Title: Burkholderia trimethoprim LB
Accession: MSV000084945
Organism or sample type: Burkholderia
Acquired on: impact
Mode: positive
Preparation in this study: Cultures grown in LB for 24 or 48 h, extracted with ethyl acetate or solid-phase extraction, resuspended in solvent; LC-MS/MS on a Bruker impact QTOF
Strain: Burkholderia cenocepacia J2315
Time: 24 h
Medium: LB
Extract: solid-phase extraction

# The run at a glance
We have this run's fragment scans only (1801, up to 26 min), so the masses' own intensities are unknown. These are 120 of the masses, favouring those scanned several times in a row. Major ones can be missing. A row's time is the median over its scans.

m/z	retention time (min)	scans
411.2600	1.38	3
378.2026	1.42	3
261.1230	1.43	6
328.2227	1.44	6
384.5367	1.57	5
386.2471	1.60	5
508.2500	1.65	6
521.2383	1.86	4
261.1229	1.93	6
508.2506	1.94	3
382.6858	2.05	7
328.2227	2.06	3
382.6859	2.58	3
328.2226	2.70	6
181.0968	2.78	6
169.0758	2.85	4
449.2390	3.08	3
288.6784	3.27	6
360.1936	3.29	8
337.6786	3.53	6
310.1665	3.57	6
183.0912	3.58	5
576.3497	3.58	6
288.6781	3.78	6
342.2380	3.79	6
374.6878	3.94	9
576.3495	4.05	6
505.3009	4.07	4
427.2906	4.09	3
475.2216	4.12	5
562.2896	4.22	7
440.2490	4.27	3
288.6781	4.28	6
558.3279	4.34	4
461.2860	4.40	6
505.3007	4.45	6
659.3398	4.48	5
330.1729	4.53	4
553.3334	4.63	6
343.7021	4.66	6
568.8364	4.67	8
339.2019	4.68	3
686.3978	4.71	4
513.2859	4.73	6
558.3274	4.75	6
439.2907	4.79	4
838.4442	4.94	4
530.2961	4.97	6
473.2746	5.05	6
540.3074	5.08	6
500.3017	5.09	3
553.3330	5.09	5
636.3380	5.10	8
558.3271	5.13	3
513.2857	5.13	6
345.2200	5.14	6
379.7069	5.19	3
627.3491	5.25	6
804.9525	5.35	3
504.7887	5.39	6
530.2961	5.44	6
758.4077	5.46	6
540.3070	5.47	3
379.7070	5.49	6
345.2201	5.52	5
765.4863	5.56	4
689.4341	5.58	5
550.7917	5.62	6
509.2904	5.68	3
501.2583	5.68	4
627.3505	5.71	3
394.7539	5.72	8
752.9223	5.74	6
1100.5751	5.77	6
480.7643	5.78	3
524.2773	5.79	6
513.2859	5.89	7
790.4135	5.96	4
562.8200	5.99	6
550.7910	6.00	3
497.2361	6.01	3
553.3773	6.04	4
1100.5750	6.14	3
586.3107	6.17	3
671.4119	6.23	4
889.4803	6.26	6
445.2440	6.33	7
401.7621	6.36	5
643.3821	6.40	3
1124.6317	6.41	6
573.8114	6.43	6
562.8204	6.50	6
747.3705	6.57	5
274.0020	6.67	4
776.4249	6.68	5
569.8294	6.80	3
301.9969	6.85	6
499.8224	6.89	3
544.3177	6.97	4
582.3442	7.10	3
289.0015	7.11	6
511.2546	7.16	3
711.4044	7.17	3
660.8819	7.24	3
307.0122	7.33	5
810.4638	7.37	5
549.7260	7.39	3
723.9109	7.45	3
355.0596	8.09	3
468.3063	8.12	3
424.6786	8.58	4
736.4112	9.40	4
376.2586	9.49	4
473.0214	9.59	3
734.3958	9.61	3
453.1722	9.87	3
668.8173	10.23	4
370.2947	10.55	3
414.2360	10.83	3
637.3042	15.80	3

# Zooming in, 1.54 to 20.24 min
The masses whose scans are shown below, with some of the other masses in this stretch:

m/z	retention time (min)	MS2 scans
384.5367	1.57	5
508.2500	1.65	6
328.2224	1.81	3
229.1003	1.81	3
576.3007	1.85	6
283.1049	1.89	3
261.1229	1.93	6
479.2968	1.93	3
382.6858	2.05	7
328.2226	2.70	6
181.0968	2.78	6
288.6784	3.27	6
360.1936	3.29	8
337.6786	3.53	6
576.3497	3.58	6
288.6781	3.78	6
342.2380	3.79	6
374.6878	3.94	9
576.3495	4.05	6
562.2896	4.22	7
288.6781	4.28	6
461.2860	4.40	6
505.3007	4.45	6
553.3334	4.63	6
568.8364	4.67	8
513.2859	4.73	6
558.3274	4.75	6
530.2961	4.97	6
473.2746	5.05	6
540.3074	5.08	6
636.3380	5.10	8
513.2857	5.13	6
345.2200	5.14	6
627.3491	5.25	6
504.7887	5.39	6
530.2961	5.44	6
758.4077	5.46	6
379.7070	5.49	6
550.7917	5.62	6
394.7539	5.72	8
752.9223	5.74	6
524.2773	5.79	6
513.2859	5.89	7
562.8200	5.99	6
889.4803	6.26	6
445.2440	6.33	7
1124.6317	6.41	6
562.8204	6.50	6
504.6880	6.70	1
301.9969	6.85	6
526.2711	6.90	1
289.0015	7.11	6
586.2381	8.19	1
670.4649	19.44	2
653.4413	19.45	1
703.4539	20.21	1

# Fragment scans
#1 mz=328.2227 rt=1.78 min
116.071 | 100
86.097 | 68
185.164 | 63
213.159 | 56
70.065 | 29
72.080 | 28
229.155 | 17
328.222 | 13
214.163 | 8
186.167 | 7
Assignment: Ion C16H30N3O4+, likely [M+H]+ of C16H29N3O4; structure open.
Peaks: 70.065 C4H8N+; 72.080 C4H10N+; 86.097 C5H12N+; 116.071 C5H10NO2+; 185.164 C10H21N2O+ (loss of C6H9NO3); 213.159 C11H21N2O2+ (loss of C5H9NO2); 229.155 C11H21N2O3+ (loss of C5H9NO); 328.222 C16H30N3O4+ (precursor)
Chance of each structure for C16H29N3O4 [M+H]+: Ile-Val-Pro, CCC(C)C(N)C(=O)NC(C(=O)N1CCCC1C(=O)O)C(C)C: 10%; Val-Ile-Pro, CCC(C)C(NC(=O)C(N)C(C)C)C(=O)N1CCCC1C(=O)O: 8%; Leu-Val-Pro, CC(C)CC(N)C(=O)NC(C(=O)N1CCCC1C(=O)O)C(C)C: 6%; Val-Leu-Pro, CC(C)CC(NC(=O)C(N)C(C)C)C(=O)N1CCCC1C(=O)O: 4%; something else: 72%

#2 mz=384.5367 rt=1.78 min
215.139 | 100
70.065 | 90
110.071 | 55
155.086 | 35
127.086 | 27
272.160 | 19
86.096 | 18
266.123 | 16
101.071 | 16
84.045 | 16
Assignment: Small ions: 155.086 C12H11+, 127.086 C6H11N2O+, 110.071 C5H8N3+, 101.071 C4H9N2O+, 86.096 C5H12N+, 84.045 C4H6NO+, 70.065 C4H8N+. Often a marker: 110.071 (histidine immonium), 86.096 (leucine or isoleucine immonium), 84.045 (glutamate or glutamine fragment); isomers are possible. Formula: undetermined. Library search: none.

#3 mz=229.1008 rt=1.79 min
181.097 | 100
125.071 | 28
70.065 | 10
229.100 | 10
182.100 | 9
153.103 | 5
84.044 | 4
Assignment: Tentatively cyclo(methionylpropyl), CSCCC1NC(=O)C2CCCN2C1=O or a related isomer (C10H16N2O2S, [M+H]+).
Peaks: 70.065 C4H8N+ (loss of C6H9NO2S); 125.071 C6H9N2O+ (loss of C4H8OS); 153.103 C8H13N2O+ (loss of C2H4OS); 181.097 C9H13N2O2+ (loss of CH4S); 229.100 C10H17N2O2S+ (precursor)

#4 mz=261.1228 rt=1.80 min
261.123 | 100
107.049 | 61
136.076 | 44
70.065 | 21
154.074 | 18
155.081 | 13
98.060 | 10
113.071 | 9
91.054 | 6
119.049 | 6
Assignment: [M+H]+ of cyclo(tyrosyl-prolyl) (C14H16N2O3); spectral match. C1CCC2C(O)=NC(Cc3ccc(O)cc3)C(=O)N12.
Peaks: 70.065 C4H8N+ pyrrolinium (proline/pyrrolidine immonium); 91.054 C7H7+ benzyl/tropylium; 98.060 C5H8NO+ (loss of C9H9NO2); 107.049 C7H7O+ hydroxybenzyl; 113.071 C5H9N2O+ (loss of C9H8O2); 119.049 C8H7O+ (loss of C6H10N2O2); 136.076 C8H10NO+ tyrosine immonium; 154.074 C7H10N2O2+•; 155.081 C7H11N2O2+ (*C1N=C(O)C2CCCN2C1=O)

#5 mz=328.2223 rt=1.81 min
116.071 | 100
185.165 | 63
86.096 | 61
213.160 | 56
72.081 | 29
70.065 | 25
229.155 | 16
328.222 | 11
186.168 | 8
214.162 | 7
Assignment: Ion C16H30N3O4+, likely [M+H]+ of C16H29N3O4; structure open. Class: Carboxylic acids and derivatives.
Peaks: 70.065 C4H8N+; 72.081 C4H10N+; 86.096 C5H12N+; 116.071 C5H10NO2+; 185.165 C10H21N2O+ (loss of C6H9NO3); 213.160 C11H21N2O2+ (loss of C5H9NO2); 229.155 C11H21N2O3+ (loss of C5H9NO); 328.222 C16H30N3O4+ (precursor)
Chance of each structure for C16H29N3O4 [M+H]+: Ile-Val-Pro, CCC(C)C(N)C(=O)NC(C(=O)N1CCCC1C(=O)O)C(C)C: 10%; Val-Ile-Pro, CCC(C)C(NC(=O)C(N)C(C)C)C(=O)N1CCCC1C(=O)O: 8%; Leu-Val-Pro, CC(C)CC(N)C(=O)NC(C(=O)N1CCCC1C(=O)O)C(C)C: 6%; Val-Leu-Pro, CC(C)CC(NC(=O)C(N)C(C)C)C(=O)N1CCCC1C(=O)O: 4%; something else: 72%

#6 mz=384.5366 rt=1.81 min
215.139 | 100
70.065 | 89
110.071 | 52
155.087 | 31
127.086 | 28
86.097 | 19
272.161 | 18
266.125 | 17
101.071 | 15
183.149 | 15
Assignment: Small ions: 110.071 C5H8N3+, 101.071 C4H9N2O+, 86.097 C5H12N+, 70.065 C4H8N+. Often a marker: 110.071 (histidine immonium), 86.097 (leucine or isoleucine immonium), 70.065 (proline immonium); isomers are possible. Formula: undetermined. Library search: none.

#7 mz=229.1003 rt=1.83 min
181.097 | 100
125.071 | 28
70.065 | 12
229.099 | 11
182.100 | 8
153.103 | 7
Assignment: Tentatively cyclo(methionylpropyl), CSCCC1NC(=O)C2CCCN2C1=O or a related isomer (C10H16N2O2S, [M+H]+).
Peaks: 70.065 C4H8N+ (loss of C6H9NO2S); 125.071 C6H9N2O+ (loss of C4H8OS); 153.103 C8H13N2O+ (loss of C2H4OS); 181.097 C9H13N2O2+ (loss of CH4S); 229.099 C10H17N2O2S+ (precursor)

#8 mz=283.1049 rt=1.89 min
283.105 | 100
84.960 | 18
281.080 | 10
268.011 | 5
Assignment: Comes out with scan 4, and together they fit one molecule, C14H16N2O3, as [M+H]+ there and [M+Na]+ here. The ion is then C14H16N2NaO3+.

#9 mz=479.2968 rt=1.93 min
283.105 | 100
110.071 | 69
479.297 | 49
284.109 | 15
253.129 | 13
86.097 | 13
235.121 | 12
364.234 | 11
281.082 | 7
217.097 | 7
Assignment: Ion C23H39N6O5+, likely [M+H]+ of C23H38N6O5; structure open.
Peaks: 86.097 C5H12N+; 110.071 C5H8N3+; 217.097 C12H13N2O2+; 235.121 C13H17NO3+•; 253.129 C11H17N4O3+; 364.234 C18H30N5O3+ (loss of C5H9NO2); 479.297 C23H39N6O5+ (precursor)
Chance of each structure for C23H38N6O5 [M+H]+: CC(C)CC(N)C(=O)NC(CC(C)C)C(=O)NC(Cc1cnc[nH]1)C(=O)N1CCCC1C(=O)O (in silico): 4%; CCC(C)C(N)C(=O)NC(CC(C)C)C(=O)NC(Cc1cnc[nH]1)C(=O)N1CCCC1C(=O)O (in silico): 3%; CCC(C)C(NC(=O)C(N)CC(C)C)C(=O)NC(Cc1cnc[nH]1)C(=O)N1CCCC1C(=O)O (in silico): 3%; something else: 90%

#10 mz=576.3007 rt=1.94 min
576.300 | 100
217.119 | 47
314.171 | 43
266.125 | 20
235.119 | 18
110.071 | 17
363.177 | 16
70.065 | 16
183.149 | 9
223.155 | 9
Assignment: Best ion formula, uncertain: C23H42N7O10+. This spectrum alone may not be enough to confirm it.
Peaks: 70.065 C4H8N+; 110.071 C5H8N3+; 183.149 C10H19N2O+; 363.177 C15H27N2O8+; 576.300 C23H42N7O10+ (precursor)

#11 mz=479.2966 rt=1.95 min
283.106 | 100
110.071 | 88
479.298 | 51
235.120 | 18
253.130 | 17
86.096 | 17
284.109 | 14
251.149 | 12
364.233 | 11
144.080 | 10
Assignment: Ion C23H39N6O5+, likely [M+H]+ of C23H38N6O5; structure open.
Peaks: 86.096 C5H12N+; 110.071 C5H8N3+; 144.080 C10H10N+; 235.120 C11H15N4O2+; 251.149 C12H19N4O2+; 253.130 C11H17N4O3+; 364.233 C18H30N5O3+ (loss of C5H9NO2); 479.298 C23H39N6O5+ (precursor)
Chance of each structure for C23H38N6O5 [M+H]+: CC(C)CC(N)C(=O)NC(CC(C)C)C(=O)NC(Cc1cnc[nH]1)C(=O)N1CCCC1C(=O)O (in silico): 4%; CCC(C)C(N)C(=O)NC(CC(C)C)C(=O)NC(Cc1cnc[nH]1)C(=O)N1CCCC1C(=O)O (in silico): 3%; CCC(C)C(NC(=O)C(N)CC(C)C)C(=O)NC(Cc1cnc[nH]1)C(=O)N1CCCC1C(=O)O (in silico): 3%; something else: 90%

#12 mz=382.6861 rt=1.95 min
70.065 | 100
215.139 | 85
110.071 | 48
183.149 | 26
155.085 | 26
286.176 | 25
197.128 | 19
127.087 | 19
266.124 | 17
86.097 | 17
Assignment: Small ions: 127.087 C6H11N2O+, 86.097 C5H12N+, 70.065 C4H8N+. Often a marker: 86.097 (leucine or isoleucine immonium), 70.065 (proline immonium); isomers are possible. Formula: undetermined. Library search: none.

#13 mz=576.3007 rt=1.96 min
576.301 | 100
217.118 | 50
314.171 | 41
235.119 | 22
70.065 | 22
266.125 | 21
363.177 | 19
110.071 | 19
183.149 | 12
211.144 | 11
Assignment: Best ion formula, uncertain: C23H42N7O10+. This spectrum alone may not be enough to confirm it.
Peaks: 70.065 C4H8N+; 110.071 C5H8N3+; 183.149 C10H19N2O+; 211.144 C11H19N2O2+; 217.118 C9H17N2O4+; 235.119 C11H15N4O2+; 266.125 C11H16N5O3+; 363.177 C15H27N2O8+; 576.301 C23H42N7O10+ (precursor)

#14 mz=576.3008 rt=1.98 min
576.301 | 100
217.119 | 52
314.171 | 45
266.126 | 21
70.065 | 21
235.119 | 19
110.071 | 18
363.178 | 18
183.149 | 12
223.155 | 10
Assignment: Best ion formula, uncertain: C23H42N7O10+. This spectrum alone may not be enough to confirm it.
Peaks: 70.065 C4H8N+; 110.071 C5H8N3+; 183.149 C10H19N2O+; 223.155 C11H19N4O+; 235.119 C11H15N4O2+; 266.126 C11H16N5O3+; 363.178 C18H25N3O5+•; 576.301 C23H42N7O10+ (precursor)

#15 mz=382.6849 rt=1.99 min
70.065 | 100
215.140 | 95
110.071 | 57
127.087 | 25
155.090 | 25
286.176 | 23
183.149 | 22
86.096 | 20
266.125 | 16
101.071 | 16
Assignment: Small ions: 127.087 C6H11N2O+, 101.071 C4H9N2O+, 86.096 C5H12N+, 70.065 C4H8N+. Often a marker: 86.096 (leucine or isoleucine immonium), 70.065 (proline immonium); isomers are possible. Formula: undetermined. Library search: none.

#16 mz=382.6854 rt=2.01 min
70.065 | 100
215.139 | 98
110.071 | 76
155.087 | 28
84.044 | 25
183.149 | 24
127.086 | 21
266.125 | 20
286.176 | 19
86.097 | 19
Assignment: Small ions: 127.086 C6H11N2O+, 110.071 C5H8N3+, 86.097 C5H12N+, 84.044 C4H6NO+, 70.065 C4H8N+. Often a marker: 110.071 (histidine immonium), 86.097 (leucine or isoleucine immonium), 84.044 (glutamate or glutamine fragment); isomers are possible. Formula: undetermined. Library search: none.

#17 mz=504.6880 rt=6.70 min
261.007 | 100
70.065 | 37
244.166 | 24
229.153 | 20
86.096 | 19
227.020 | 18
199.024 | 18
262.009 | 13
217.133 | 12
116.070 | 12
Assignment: Small ions: 116.070 C5H10NO2+, 86.096 C5H12N+, 70.065 C4H8N+. Often a marker: 86.096 (leucine or isoleucine immonium), 70.065 (proline immonium); isomers are possible. Formula: undetermined. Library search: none.

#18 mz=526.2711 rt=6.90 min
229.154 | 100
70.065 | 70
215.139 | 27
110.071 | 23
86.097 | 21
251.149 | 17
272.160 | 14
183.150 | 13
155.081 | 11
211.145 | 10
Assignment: Small ions: 110.071 C5H8N3+, 86.097 C5H12N+, 70.065 C4H8N+. Often a marker: 110.071 (histidine immonium), 86.097 (leucine or isoleucine immonium), 70.065 (proline immonium); isomers are possible. Candidate ion formulas, none certain: C20H40N5O11+ 0.12. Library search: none.

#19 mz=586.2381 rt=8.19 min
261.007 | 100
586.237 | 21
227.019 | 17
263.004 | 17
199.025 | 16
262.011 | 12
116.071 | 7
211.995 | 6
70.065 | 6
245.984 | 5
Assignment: Small ions: 116.071 C5H10NO2+, 70.065 C4H8N+. Formula: undetermined. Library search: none.

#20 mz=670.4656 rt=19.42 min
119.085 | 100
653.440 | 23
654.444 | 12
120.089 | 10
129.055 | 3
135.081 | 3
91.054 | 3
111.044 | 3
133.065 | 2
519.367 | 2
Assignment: Best ion formula, uncertain: C40H64NO7+.
Peaks: 119.085 C9H11+; 653.440 C40H61O7+ (loss of NH3)

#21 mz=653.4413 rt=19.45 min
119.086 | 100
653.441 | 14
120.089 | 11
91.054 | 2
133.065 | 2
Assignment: Best ion formula, uncertain: C40H61O7+. This ion alone may not settle the call.
Peaks: 119.086 C9H11+; 653.441 C40H61O7+ (precursor)

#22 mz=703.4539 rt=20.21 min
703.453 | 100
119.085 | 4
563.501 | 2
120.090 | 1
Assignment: Best ion formula, uncertain: C42H64NaO7+. This ion alone may not settle the call.

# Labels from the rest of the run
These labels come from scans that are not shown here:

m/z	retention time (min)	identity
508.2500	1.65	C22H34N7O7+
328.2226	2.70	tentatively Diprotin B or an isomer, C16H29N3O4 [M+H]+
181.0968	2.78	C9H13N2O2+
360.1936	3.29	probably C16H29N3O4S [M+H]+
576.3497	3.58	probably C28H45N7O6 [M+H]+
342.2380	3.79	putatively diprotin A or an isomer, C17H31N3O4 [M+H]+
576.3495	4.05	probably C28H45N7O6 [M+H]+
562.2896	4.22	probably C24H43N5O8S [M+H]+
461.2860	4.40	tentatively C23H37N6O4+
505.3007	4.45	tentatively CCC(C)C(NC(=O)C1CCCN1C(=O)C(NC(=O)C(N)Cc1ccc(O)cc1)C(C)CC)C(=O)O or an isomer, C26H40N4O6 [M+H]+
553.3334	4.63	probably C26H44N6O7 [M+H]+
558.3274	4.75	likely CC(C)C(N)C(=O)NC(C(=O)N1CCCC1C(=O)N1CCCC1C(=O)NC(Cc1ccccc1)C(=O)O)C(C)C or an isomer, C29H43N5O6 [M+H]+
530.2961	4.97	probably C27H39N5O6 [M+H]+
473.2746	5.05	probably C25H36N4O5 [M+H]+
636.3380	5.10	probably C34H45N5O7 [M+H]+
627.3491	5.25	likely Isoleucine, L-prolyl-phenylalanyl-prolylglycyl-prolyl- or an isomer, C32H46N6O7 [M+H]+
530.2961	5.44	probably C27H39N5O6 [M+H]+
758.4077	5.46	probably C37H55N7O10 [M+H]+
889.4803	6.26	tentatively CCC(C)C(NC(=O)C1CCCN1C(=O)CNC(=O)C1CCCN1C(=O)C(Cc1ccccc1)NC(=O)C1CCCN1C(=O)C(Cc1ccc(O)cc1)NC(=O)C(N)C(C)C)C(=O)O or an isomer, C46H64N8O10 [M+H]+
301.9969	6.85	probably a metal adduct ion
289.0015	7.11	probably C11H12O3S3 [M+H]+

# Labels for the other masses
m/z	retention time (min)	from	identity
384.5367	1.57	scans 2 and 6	unknown
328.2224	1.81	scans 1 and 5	probably C16H29N3O4 [M+H]+
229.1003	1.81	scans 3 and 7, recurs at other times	tentatively cyclo(methionylpropyl) or an isomer, C10H16N2O2S [M+H]+ (perhaps background, or a peak's tail)
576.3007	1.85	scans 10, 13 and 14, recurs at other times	tentatively C23H42N7O10+ (perhaps background, or a peak's tail)
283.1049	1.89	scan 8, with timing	probably [M+Na]+ of the molecule that gives 261.1229 (putatively cyclo(tyrosyl-prolyl))
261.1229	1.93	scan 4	putatively cyclo(tyrosyl-prolyl), C14H16N2O3 [M+H]+
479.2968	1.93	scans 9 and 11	probably C23H38N6O5 [M+H]+
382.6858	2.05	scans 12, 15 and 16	unknown
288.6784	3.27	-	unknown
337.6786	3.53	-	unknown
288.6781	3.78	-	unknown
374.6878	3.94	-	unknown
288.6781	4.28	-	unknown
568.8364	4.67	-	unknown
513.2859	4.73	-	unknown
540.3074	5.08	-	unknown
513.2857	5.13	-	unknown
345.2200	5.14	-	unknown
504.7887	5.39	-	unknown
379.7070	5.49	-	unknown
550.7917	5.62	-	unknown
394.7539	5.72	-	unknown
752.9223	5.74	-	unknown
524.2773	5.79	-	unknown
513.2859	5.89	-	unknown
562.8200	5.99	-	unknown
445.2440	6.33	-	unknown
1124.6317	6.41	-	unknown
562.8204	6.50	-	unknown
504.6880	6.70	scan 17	unknown
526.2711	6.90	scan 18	unknown
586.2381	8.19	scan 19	unknown
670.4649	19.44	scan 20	tentatively C40H64NO7+
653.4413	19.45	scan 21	tentatively C40H61O7+
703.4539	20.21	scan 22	tentatively C42H64NaO7+

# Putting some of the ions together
- At 1.93 min, 2 masses probably come from one molecule, putatively cyclo(tyrosyl-prolyl) (C14H16N2O3): 261.1229 [M+H]+ and 283.1049 [M+Na]+.